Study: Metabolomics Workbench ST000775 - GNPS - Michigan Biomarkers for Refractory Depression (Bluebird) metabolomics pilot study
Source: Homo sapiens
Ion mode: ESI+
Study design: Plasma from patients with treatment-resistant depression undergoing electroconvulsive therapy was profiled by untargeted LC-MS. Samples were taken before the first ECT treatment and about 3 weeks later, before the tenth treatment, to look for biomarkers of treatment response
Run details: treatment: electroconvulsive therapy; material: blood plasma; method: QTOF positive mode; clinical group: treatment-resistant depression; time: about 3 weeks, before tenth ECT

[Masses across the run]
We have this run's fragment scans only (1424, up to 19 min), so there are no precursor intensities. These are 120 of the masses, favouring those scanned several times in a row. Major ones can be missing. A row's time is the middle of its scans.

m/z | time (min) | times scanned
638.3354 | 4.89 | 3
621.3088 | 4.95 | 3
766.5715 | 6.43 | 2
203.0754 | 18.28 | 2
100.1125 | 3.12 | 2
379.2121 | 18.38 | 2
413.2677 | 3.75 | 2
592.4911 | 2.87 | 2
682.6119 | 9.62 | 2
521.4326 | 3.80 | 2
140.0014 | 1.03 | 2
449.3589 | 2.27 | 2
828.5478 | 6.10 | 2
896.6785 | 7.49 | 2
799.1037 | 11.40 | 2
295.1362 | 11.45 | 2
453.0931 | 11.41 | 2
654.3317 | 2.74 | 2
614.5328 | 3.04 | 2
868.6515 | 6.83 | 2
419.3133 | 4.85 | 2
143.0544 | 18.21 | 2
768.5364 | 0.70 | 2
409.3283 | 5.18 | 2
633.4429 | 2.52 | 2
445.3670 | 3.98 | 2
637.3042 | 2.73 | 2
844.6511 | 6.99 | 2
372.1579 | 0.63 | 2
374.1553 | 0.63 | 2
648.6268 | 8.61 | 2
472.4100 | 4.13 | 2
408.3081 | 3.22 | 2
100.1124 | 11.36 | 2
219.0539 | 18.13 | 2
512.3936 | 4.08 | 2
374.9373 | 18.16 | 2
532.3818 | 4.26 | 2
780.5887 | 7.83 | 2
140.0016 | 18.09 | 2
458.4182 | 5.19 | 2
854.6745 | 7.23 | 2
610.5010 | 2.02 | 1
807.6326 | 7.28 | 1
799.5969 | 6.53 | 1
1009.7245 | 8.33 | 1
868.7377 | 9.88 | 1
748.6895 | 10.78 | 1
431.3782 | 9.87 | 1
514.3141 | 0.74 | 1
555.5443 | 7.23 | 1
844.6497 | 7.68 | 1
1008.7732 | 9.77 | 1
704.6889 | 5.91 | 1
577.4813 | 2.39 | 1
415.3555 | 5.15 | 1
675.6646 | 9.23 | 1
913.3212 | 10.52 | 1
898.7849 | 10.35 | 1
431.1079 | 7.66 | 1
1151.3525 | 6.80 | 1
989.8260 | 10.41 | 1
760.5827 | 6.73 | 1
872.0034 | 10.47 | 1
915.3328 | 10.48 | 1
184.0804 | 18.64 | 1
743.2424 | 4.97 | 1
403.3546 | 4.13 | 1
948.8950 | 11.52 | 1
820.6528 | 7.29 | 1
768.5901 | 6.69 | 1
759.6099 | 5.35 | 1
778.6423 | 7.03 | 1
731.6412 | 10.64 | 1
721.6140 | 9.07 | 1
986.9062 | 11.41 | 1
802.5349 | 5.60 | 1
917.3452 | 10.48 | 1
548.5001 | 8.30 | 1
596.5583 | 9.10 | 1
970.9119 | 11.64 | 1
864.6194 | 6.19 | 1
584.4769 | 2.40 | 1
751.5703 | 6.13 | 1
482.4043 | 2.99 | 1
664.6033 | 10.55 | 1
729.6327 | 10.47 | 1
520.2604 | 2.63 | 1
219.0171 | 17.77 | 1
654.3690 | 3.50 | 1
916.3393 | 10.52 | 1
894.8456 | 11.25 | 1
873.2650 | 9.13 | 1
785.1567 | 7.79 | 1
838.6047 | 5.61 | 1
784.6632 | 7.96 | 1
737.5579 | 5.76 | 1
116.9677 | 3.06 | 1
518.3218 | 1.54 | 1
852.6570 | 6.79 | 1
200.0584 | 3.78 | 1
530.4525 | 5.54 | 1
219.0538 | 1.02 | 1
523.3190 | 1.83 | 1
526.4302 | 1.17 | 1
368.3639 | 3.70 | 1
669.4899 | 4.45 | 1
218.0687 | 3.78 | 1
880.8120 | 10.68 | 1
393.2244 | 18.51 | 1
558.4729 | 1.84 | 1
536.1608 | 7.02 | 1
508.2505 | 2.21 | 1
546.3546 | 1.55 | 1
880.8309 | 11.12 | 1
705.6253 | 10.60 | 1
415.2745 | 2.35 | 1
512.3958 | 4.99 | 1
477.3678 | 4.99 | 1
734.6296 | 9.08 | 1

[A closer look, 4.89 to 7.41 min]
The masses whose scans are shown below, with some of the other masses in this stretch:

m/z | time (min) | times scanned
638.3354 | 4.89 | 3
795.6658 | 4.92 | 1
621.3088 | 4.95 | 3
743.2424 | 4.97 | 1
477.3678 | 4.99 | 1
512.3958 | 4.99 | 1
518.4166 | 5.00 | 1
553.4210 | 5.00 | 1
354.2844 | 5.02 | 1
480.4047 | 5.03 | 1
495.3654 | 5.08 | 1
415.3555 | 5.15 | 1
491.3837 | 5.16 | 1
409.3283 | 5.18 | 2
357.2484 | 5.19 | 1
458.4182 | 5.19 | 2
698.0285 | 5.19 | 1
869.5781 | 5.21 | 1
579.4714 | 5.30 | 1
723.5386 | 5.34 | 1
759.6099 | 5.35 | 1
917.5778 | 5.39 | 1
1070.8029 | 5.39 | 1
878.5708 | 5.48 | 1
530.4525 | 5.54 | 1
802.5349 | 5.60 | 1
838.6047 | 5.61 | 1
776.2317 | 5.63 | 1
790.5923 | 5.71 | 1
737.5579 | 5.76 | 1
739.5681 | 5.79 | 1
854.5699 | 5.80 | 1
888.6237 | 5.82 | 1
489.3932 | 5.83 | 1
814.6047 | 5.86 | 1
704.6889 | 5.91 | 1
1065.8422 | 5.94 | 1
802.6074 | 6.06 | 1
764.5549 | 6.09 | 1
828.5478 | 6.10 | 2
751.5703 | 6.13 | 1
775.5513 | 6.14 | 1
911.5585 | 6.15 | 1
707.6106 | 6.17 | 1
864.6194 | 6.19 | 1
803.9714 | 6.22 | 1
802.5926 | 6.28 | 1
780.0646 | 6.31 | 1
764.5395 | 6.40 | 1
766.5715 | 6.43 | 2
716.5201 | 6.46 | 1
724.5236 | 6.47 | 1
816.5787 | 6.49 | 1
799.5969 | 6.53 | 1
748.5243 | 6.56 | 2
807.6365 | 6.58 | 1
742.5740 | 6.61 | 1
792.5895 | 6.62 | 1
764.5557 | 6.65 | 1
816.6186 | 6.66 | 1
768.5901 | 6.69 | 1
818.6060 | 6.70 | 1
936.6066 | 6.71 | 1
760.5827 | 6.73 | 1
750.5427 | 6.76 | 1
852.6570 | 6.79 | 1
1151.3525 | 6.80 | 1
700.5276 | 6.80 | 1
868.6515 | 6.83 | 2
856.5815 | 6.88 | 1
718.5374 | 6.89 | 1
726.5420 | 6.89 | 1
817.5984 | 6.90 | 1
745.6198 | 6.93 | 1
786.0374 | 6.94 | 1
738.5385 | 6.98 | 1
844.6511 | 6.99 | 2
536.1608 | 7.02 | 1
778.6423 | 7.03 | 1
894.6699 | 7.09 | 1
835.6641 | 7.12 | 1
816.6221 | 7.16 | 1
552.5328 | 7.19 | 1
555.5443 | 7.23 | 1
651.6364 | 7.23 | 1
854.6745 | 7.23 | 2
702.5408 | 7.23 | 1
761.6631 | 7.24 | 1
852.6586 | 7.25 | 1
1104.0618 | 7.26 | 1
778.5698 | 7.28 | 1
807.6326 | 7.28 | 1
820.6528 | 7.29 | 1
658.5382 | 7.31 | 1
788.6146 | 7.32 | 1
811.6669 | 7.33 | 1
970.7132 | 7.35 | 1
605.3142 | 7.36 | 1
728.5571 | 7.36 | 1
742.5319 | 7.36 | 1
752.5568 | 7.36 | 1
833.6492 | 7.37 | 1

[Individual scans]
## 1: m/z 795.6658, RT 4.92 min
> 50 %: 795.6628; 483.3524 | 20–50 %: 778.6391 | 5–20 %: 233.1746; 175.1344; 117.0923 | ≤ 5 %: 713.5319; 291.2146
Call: Losses from the precursor: NH3 to 778.6391. Low-mass fragments fit 117.0923 C6H13O2+. No formula scored well. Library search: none.

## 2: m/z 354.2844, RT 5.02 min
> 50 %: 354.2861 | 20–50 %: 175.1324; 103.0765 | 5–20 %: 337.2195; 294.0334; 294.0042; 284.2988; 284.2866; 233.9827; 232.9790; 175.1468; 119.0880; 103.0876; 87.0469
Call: Low-mass fragments fit 103.0876 C4H11N2O+, 103.0765 C5H11O2+. No formula scored well. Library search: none.

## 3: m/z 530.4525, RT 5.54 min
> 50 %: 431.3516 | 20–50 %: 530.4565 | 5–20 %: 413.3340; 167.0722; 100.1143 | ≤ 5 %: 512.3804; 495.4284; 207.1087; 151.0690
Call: Ion formula probably C34H60NO3+. A better scan would help confirm this.
Fragment ions:
- 167.0722 = C12H9N+•
- 431.3516 = C28H47O3+ (loss of C6H13N)
- 530.4565 = C34H60NO3+ precursor

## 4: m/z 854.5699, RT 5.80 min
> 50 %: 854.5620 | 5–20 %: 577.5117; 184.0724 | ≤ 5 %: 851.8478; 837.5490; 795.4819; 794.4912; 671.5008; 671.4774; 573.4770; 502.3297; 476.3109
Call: Lipid: PC 42:10 (C50H80NO8P, [M+H]+). Sum composition; the individual chains are not resolved.
Fragment ions:
- 794.4912 = C47H71O8P+•
- 837.5490 = C50H78O8P+ (loss of NH3)
- 854.5620 = C50H81NO8P+ precursor

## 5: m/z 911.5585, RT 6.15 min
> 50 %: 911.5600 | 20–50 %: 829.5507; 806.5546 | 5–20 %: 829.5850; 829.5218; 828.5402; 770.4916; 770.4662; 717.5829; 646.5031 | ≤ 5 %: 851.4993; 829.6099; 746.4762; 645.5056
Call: Ion formula probably C47H85NaO13P+.

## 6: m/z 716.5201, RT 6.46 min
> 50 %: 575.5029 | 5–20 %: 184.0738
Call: Ion formula C39H75NO8P+; adduct and structure open. Likely class: Glycerophospholipids.
Fragment ions:
- 184.0738 = C5H15NO4P+
- 575.5029 = C37H67O4+ (loss of C2H8NO4P)

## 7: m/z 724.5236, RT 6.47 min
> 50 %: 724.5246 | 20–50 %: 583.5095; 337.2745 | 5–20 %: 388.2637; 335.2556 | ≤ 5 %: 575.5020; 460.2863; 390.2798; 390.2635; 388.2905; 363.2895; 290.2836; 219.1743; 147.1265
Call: Tentatively the lipid PE O-36:5 (C41H74NO7P, [M+H]+).
Fragment ions:
- 290.2836 = C20H36N+
- 337.2745 = C21H37O3+
- 390.2635 = C23H36NO4+
- 460.2863 = C23H43NO6P+
- 575.5020 = C37H67O4+ (loss of C4H8NO3P)
- 583.5095 = C39H67O3+ (loss of C2H8NO4P)
- 724.5246 = C41H75NO7P+ precursor

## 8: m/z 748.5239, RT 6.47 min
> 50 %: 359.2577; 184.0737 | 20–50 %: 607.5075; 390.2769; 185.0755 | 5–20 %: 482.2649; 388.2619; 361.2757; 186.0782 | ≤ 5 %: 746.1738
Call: Ion formula C43H75NO7P+; adduct and structure open.
Fragment ions:
- 184.0737 = C5H15NO4P+
- 359.2577 = C23H35O3+
- 361.2757 = C23H37O3+
- 390.2769 = C20H41NO4P+
- 482.2649 = C25H41NO6P+

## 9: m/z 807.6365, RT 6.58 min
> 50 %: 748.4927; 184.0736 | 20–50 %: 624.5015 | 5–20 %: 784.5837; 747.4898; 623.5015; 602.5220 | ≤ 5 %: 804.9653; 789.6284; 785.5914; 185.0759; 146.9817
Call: Tentatively the lipid SM 42:5;O2 (C47H87N2O6P, [M+H]+).
Fragment ions:
- 184.0736 = C5H15NO4P+
- 624.5015 = C36H69N2O4P+•

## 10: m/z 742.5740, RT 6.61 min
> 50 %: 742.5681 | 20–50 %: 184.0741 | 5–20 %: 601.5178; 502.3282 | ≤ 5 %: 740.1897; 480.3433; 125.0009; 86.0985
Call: Level 3: PC O-34:3 | C42H80NO7P | [M+H]+. Sum composition; the individual chains are not resolved.
Fragment ions:
- 125.0009 = C2H6O4P+
- 184.0741 = C5H15NO4P+
- 480.3433 = C24H51NO6P+
- 502.3282 = C26H49NO6P+
- 601.5178 = C39H69O4+
- 742.5681 = C42H81NO7P+ precursor

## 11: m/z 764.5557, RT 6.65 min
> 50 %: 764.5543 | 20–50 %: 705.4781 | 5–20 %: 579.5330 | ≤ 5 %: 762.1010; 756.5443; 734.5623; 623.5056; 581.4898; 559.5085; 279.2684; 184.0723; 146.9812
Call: Elutes with scan 10, and together they fit one molecule, C42H80NO7P, as [M+H]+ there and [M+Na]+ here. So this ion is probably C42H80NNaO7P+.

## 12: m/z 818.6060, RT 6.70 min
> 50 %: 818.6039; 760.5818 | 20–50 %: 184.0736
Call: Likely formula C48H84NO7P ([M+H]+, ion C48H85NO7P+).
Fragment ions:
- 184.0736 = C5H15NO4P+
- 760.5818 = C46H81O6P+•
- 818.6039 = C48H85NO7P+ precursor

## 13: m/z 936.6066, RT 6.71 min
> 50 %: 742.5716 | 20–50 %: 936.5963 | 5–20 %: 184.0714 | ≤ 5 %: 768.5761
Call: Ion formula probably C53H88NNaO9P+.

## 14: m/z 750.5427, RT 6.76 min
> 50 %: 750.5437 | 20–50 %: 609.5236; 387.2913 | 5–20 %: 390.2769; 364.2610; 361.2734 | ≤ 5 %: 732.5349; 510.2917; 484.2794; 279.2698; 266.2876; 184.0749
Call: Likely formula C43H76NO7P ([M+H]+, ion C43H77NO7P+).
Fragment ions:
- 361.2734 = C23H37O3+
- 364.2610 = C18H39NO4P+
- 387.2913 = C25H39O3+
- 390.2769 = C20H41NO4P+
- 732.5349 = C43H75NO6P+ (loss of H2O)
- 750.5437 = C43H77NO7P+ precursor

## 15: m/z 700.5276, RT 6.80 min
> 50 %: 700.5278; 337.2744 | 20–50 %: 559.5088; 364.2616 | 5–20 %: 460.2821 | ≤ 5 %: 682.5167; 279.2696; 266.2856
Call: Tentatively the lipid PE O-34:3 (C39H74NO7P, [M+H]+).
Fragment ions:
- 337.2744 = C21H37O3+
- 364.2616 = C18H39NO4P+
- 460.2821 = C23H43NO6P+
- 559.5088 = C37H67O3+ (loss of C2H8NO4P)
- 682.5167 = C39H73NO6P+ (loss of H2O)
- 700.5278 = C39H75NO7P+ precursor

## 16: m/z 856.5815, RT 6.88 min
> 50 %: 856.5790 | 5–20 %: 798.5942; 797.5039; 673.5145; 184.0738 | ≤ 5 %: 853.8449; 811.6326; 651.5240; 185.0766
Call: Ion formula C48H84NNaO8P+; adduct and structure open.

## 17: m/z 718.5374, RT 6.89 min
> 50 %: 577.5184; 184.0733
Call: Ion formula C39H77NO8P+; adduct and structure open.
Fragment ions:
- 184.0733 = C5H15NO4P+
- 577.5184 = C37H69O4+ (loss of C2H8NO4P)

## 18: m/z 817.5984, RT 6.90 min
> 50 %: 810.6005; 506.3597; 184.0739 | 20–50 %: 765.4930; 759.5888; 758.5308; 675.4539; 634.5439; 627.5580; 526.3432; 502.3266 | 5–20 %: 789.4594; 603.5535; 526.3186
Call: Losses from the precursor: C3H9N to 758.5308. No formula scored well. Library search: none.

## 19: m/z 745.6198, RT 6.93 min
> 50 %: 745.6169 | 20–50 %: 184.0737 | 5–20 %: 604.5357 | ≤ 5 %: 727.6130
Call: sphingomyelin; SM 37:1;O2; C42H85N2O6P; [M+H]+. Only the total of carbons and double bonds is known.
Fragment ions:
- 184.0737 = C5H15NO4P+
- 745.6169 = C42H86N2O6P+ precursor

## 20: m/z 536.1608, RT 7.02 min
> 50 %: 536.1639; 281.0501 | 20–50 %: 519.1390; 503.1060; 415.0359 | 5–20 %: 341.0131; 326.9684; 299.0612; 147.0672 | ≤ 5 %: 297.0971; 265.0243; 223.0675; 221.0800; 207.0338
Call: Likely siloxane background ion.

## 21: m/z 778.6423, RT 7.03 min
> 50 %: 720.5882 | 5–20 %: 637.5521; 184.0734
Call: Likely the lipid SM 37:1;O3 (C42H85N2O7P, [M+NH4]+).
Fragment ions:
- 637.5521 = C36H78O6P+ (loss of C6H11N3O)
- 720.5882 = C40H83NO7P+ (loss of C2H6N2)

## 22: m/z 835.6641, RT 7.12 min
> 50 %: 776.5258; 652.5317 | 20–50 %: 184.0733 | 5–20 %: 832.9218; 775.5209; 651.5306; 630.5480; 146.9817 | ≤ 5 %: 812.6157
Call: Ion formula probably C49H92N2O6P+.

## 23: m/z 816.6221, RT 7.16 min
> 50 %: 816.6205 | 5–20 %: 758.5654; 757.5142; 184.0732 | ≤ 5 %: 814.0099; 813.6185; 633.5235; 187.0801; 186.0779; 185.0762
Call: Ion formula probably C47H88NNaO6P+. Another ion of the same compound would help confirm this.
Fragment ions:
- 758.5654 = C44H80NaO6P+•
- 816.6205 = C47H88NNaO6P+ precursor

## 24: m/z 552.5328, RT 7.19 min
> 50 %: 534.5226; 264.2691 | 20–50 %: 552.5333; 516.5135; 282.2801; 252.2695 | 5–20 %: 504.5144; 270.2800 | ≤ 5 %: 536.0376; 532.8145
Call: Level 3: Cer 18:1;O2/17:0 | C35H69NO3 | [M+H]+.
Fragment ions:
- 252.2695 = C17H34N+
- 264.2691 = C18H34N+
- 270.2800 = C17H36NO+
- 282.2801 = C18H36NO+
- 504.5144 = C34H66NO+ (loss of CH4O2)
- 516.5135 = C35H66NO+ (loss of 2 H2O)
- 534.5226 = C35H68NO2+ (loss of H2O)
- 552.5333 = C35H70NO3+ precursor

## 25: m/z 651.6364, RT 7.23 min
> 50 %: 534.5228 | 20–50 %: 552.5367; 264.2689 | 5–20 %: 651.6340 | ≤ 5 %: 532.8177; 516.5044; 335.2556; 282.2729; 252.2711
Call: Lipid Cer 41:2;O2 (C41H79NO3, [M+NH4]+); chains and positions are not fixed.
Fragment ions:
- 264.2689 = C18H34N+
- 534.5228 = C35H68NO2+ (loss of C6H15NO)
- 552.5367 = C35H70NO3+ (loss of C6H13N)
- 651.6340 = C41H83N2O3+ precursor

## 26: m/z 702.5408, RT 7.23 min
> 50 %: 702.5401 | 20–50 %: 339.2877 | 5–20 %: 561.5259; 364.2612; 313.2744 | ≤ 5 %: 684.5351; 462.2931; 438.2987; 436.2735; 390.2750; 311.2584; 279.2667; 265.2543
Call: Ion formula C39H77NO7P+; adduct and structure open.

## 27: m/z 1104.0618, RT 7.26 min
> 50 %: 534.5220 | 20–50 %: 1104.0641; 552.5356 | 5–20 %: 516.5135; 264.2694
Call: Comes out with scan 24, and the two masses fit one molecule, C35H69NO3, as [M+H]+ there and [2M+H]+ here. The ion is then C70H139N2O6+.

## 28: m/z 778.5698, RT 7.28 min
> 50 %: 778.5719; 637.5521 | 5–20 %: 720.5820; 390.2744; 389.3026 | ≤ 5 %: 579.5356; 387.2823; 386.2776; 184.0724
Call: Losses from the precursor: C2H8NO4P to 637.5521. No formula scored well. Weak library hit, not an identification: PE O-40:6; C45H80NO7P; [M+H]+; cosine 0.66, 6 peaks.

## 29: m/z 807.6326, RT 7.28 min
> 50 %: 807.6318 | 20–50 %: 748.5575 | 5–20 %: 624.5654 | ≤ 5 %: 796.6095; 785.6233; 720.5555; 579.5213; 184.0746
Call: Ion formula C45H89N2NaO6P+; adduct and structure open.

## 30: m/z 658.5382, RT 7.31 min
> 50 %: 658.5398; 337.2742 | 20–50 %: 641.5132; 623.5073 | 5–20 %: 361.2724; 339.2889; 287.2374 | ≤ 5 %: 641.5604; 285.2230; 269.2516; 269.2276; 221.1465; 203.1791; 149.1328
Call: DG 18:2_20:4, C41H68O5, [M+NH4]+; diacylglycerol by its class-specific fragments. Double-bond positions are not determined.
Fragment ions:
- 203.1791 = C15H23+
- 269.2276 = C20H29+
- 285.2230 = C20H29O+
- 287.2374 = C20H31O+
- 337.2742 = C21H37O3+
- 339.2889 = C21H39O3+
- 361.2724 = C23H37O3+
- 623.5073 = C41H67O4+ (loss of H2O + NH3)
- 641.5132 = C41H69O5+ (loss of NH3)
- 658.5398 = C41H72NO5+ precursor

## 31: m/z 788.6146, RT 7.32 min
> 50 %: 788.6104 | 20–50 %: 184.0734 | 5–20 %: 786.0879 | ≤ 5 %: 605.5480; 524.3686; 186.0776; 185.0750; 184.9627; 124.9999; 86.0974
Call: Fragments are those of a phosphatidylcholine. Mass fits PC 36:1, C44H86NO8P, as [M+H]+. Sum composition; the individual chains are not resolved.
Fragment ions:
- 124.9999 = C2H6O4P+
- 184.0734 = C5H15NO4P+
- 788.6104 = C44H87NO8P+ precursor

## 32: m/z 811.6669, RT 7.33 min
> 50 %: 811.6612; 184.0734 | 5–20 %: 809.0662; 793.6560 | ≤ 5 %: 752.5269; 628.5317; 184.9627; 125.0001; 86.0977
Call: [M+H]+ of SM 42:3;O2, C47H91N2O6P (rule-based lipid annotation). Only the total of carbons and double bonds is known.
Fragment ions:
- 125.0001 = C2H6O4P+
- 184.0734 = C5H15NO4P+
- 793.6560 = C47H90N2O5P+ (loss of H2O)
- 811.6612 = C47H92N2O6P+ precursor

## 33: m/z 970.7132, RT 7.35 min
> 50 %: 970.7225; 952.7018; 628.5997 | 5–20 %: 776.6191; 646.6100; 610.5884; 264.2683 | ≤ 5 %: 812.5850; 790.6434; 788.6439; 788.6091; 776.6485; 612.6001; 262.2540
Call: Ion formula C54H100NO13+; adduct and structure open.

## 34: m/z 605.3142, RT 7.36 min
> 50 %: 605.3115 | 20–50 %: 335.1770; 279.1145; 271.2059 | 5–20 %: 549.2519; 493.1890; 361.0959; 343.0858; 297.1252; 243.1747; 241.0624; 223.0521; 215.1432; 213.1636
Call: C33H50O6P2, [M+H]+: Bis (2,4-di-tert-butylphenyl) pentaerythritol diphosphite or an isomer (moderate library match). c1cc(C(C)(C)C)cc(C(C)(C)C)c1OP1OCC2(COP(Oc3ccc(C(C)(C)C)cc3C(C)(C)C)OC2)CO1.
Fragment ions:
- 213.1636 = C16H21+
- 215.1432 = C15H19O+
- 223.0521 = C11H12O3P+
- 243.1747 = C17H23O+
- 271.2059 = C19H27O+
- 605.3115 = C33H51O6P2+ precursor

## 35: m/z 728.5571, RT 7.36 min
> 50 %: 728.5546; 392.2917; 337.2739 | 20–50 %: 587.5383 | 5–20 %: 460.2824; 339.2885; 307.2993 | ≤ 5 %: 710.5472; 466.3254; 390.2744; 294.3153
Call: Lipid PE O-36:3 (C41H78NO7P, [M+H]+), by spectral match. Only the total of carbons and double bonds is known.
Fragment ions:
- 294.3153 = C20H40N+
- 337.2739 = C21H37O3+
- 339.2885 = C21H39O3+
- 392.2917 = C20H43NO4P+
- 587.5383 = C39H71O3+ (loss of C2H8NO4P)
- 710.5472 = C41H77NO6P+ (loss of H2O)
- 728.5546 = C41H79NO7P+ precursor

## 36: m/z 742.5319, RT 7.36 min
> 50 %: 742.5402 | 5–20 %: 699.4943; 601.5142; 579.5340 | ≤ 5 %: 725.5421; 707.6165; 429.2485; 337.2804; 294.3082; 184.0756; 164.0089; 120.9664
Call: Ion formula probably C39H78NNaO8P+.
Fragment ions:
- 164.0089 = C2H8NNaO4P+
- 184.0756 = C12H10NO+
- 601.5142 = C37H70NaO4+ (loss of C2H8NO4P)
- 699.4943 = C37H73NaO8P+ (loss of C2H5N)
- 742.5402 = C39H78NNaO8P+ precursor

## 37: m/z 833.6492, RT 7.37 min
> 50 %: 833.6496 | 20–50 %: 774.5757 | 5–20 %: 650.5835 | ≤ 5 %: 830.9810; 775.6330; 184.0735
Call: Appears at about the same time as scan 32, and together they fit one molecule, C47H91N2O6P, as [M+H]+ there and [M+Na]+ here. Lipid SM 42:3;O2 (C47H91N2O6P, [M+Na]+); chains and positions are not fixed.
Fragment ions:
- 774.5757 = C44H82NNaO6P+ (loss of C3H9N)
- 833.6496 = C47H91N2NaO6P+ precursor

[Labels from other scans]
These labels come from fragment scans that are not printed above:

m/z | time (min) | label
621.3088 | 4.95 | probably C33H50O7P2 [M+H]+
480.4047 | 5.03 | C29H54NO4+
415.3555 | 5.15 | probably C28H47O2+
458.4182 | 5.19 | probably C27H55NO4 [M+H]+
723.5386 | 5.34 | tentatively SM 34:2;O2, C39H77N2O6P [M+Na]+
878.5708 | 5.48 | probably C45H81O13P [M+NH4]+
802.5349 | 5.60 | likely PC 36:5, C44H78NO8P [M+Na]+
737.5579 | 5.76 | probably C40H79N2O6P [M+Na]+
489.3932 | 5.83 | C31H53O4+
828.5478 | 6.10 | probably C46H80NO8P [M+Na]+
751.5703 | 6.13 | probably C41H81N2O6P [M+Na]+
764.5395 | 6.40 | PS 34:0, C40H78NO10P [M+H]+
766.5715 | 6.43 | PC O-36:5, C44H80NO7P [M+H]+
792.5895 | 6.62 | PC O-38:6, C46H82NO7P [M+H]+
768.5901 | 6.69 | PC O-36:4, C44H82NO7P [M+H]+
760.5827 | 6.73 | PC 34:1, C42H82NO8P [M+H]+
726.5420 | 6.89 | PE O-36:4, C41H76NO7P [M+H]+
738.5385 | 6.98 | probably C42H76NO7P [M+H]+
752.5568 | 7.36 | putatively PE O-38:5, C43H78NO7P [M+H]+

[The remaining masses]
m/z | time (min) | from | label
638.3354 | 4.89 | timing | probably [M+NH4]+ of the molecule that gives 621.3088 (C33H50O7P2)
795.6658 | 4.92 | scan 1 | no label
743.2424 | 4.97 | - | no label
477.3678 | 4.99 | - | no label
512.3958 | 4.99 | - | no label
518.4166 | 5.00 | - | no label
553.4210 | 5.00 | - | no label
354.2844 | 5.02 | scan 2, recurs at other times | no label (perhaps background, or a peak's tail)
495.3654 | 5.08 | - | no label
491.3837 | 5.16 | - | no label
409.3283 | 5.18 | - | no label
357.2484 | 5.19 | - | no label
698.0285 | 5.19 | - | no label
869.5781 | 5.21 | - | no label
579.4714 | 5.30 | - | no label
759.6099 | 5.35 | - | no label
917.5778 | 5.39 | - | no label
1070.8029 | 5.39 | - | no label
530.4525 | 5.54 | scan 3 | tentatively C34H60NO3+
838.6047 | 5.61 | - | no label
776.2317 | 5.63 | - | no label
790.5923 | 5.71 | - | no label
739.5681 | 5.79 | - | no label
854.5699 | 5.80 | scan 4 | PC 42:10, C50H80NO8P [M+H]+
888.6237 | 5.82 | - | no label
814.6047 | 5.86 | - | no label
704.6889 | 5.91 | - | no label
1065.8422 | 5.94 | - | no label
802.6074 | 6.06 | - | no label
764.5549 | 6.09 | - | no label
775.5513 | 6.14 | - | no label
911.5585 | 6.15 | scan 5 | tentatively C47H85NaO13P+
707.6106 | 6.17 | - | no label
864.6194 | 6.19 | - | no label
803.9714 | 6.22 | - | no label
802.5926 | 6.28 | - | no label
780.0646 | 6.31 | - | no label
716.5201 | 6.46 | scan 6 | C39H75NO8P+
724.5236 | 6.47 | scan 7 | tentatively PE O-36:5, C41H74NO7P [M+H]+
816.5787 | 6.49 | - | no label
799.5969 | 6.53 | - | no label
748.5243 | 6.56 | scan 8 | C43H75NO7P+
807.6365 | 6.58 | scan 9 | tentatively SM 42:5;O2, C47H87N2O6P [M+H]+
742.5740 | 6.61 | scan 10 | PC O-34:3, C42H80NO7P [M+H]+
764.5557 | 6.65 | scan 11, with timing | probably [M+Na]+ of the molecule that gives 742.5740 (PC O-34:3)
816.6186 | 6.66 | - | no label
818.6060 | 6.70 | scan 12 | probably C48H84NO7P [M+H]+
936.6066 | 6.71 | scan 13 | tentatively C53H88NNaO9P+
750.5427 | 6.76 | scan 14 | probably C43H76NO7P [M+H]+
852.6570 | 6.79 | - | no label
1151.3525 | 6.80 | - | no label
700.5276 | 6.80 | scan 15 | tentatively PE O-34:3, C39H74NO7P [M+H]+
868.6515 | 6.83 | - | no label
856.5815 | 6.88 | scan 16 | probably C48H84NNaO8P+
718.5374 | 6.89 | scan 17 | C39H77NO8P+
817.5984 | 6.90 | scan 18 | no label
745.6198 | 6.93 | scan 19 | SM 37:1;O2, C42H85N2O6P [M+H]+
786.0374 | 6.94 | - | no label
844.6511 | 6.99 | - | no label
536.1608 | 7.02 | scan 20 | probably a siloxane background ion
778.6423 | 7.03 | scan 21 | likely SM 37:1;O3, C42H85N2O7P [M+NH4]+
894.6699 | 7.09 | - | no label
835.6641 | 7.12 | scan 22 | tentatively C49H92N2O6P+
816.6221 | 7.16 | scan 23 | tentatively C47H88NNaO6P+
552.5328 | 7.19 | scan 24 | Cer 18:1;O2/17:0, C35H69NO3 [M+H]+
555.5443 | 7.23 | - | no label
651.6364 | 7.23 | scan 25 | Cer 41:2;O2, C41H79NO3 [M+NH4]+
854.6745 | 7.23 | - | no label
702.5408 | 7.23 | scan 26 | probably C39H77NO7P+
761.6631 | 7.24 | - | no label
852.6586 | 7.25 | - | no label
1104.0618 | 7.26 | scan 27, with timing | probably [2M+H]+ of the molecule that gives 552.5328 (Cer 18:1;O2/17:0)
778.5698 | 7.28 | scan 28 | no label
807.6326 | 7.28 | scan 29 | probably C45H89N2NaO6P+
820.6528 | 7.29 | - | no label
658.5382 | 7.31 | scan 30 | DG 18:2_20:4, C41H68O5 [M+NH4]+
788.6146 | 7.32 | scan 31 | PC 36:1, C44H86NO8P [M+H]+
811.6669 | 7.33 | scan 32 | SM 42:3;O2, C47H91N2O6P [M+H]+
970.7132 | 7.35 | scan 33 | probably C54H100NO13+
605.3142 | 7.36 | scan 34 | tentatively Bis (2,4-di-tert-butylphenyl) pentaerythritol diphosphite or an isomer, C33H50O6P2 [M+H]+, usually a lab contaminant
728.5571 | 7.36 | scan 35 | putatively PE O-36:3, C41H78NO7P [M+H]+
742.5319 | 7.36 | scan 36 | tentatively C39H78NNaO8P+
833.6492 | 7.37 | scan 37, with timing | probably [M+Na]+ of the molecule that gives 811.6669 (SM 42:3;O2)

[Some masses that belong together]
- At 4.95 min, 2 masses probably come from one molecule, C33H50O7P2: 621.3088 [M+H]+ and 638.3354 [M+NH4]+.
- At 6.61 min, 2 masses probably come from one molecule, PC O-34:3 (C42H80NO7P): 742.5740 [M+H]+ and 764.5557 [M+Na]+.
- At 7.19 min, 2 masses probably come from one molecule, Cer 18:1;O2/17:0 (C35H69NO3): 552.5328 [M+H]+ and 1104.0618 [2M+H]+.
- At 7.33 min, 2 masses probably come from one molecule, SM 42:3;O2 (C47H91N2O6P): 811.6669 [M+H]+ and 833.6492 [M+Na]+.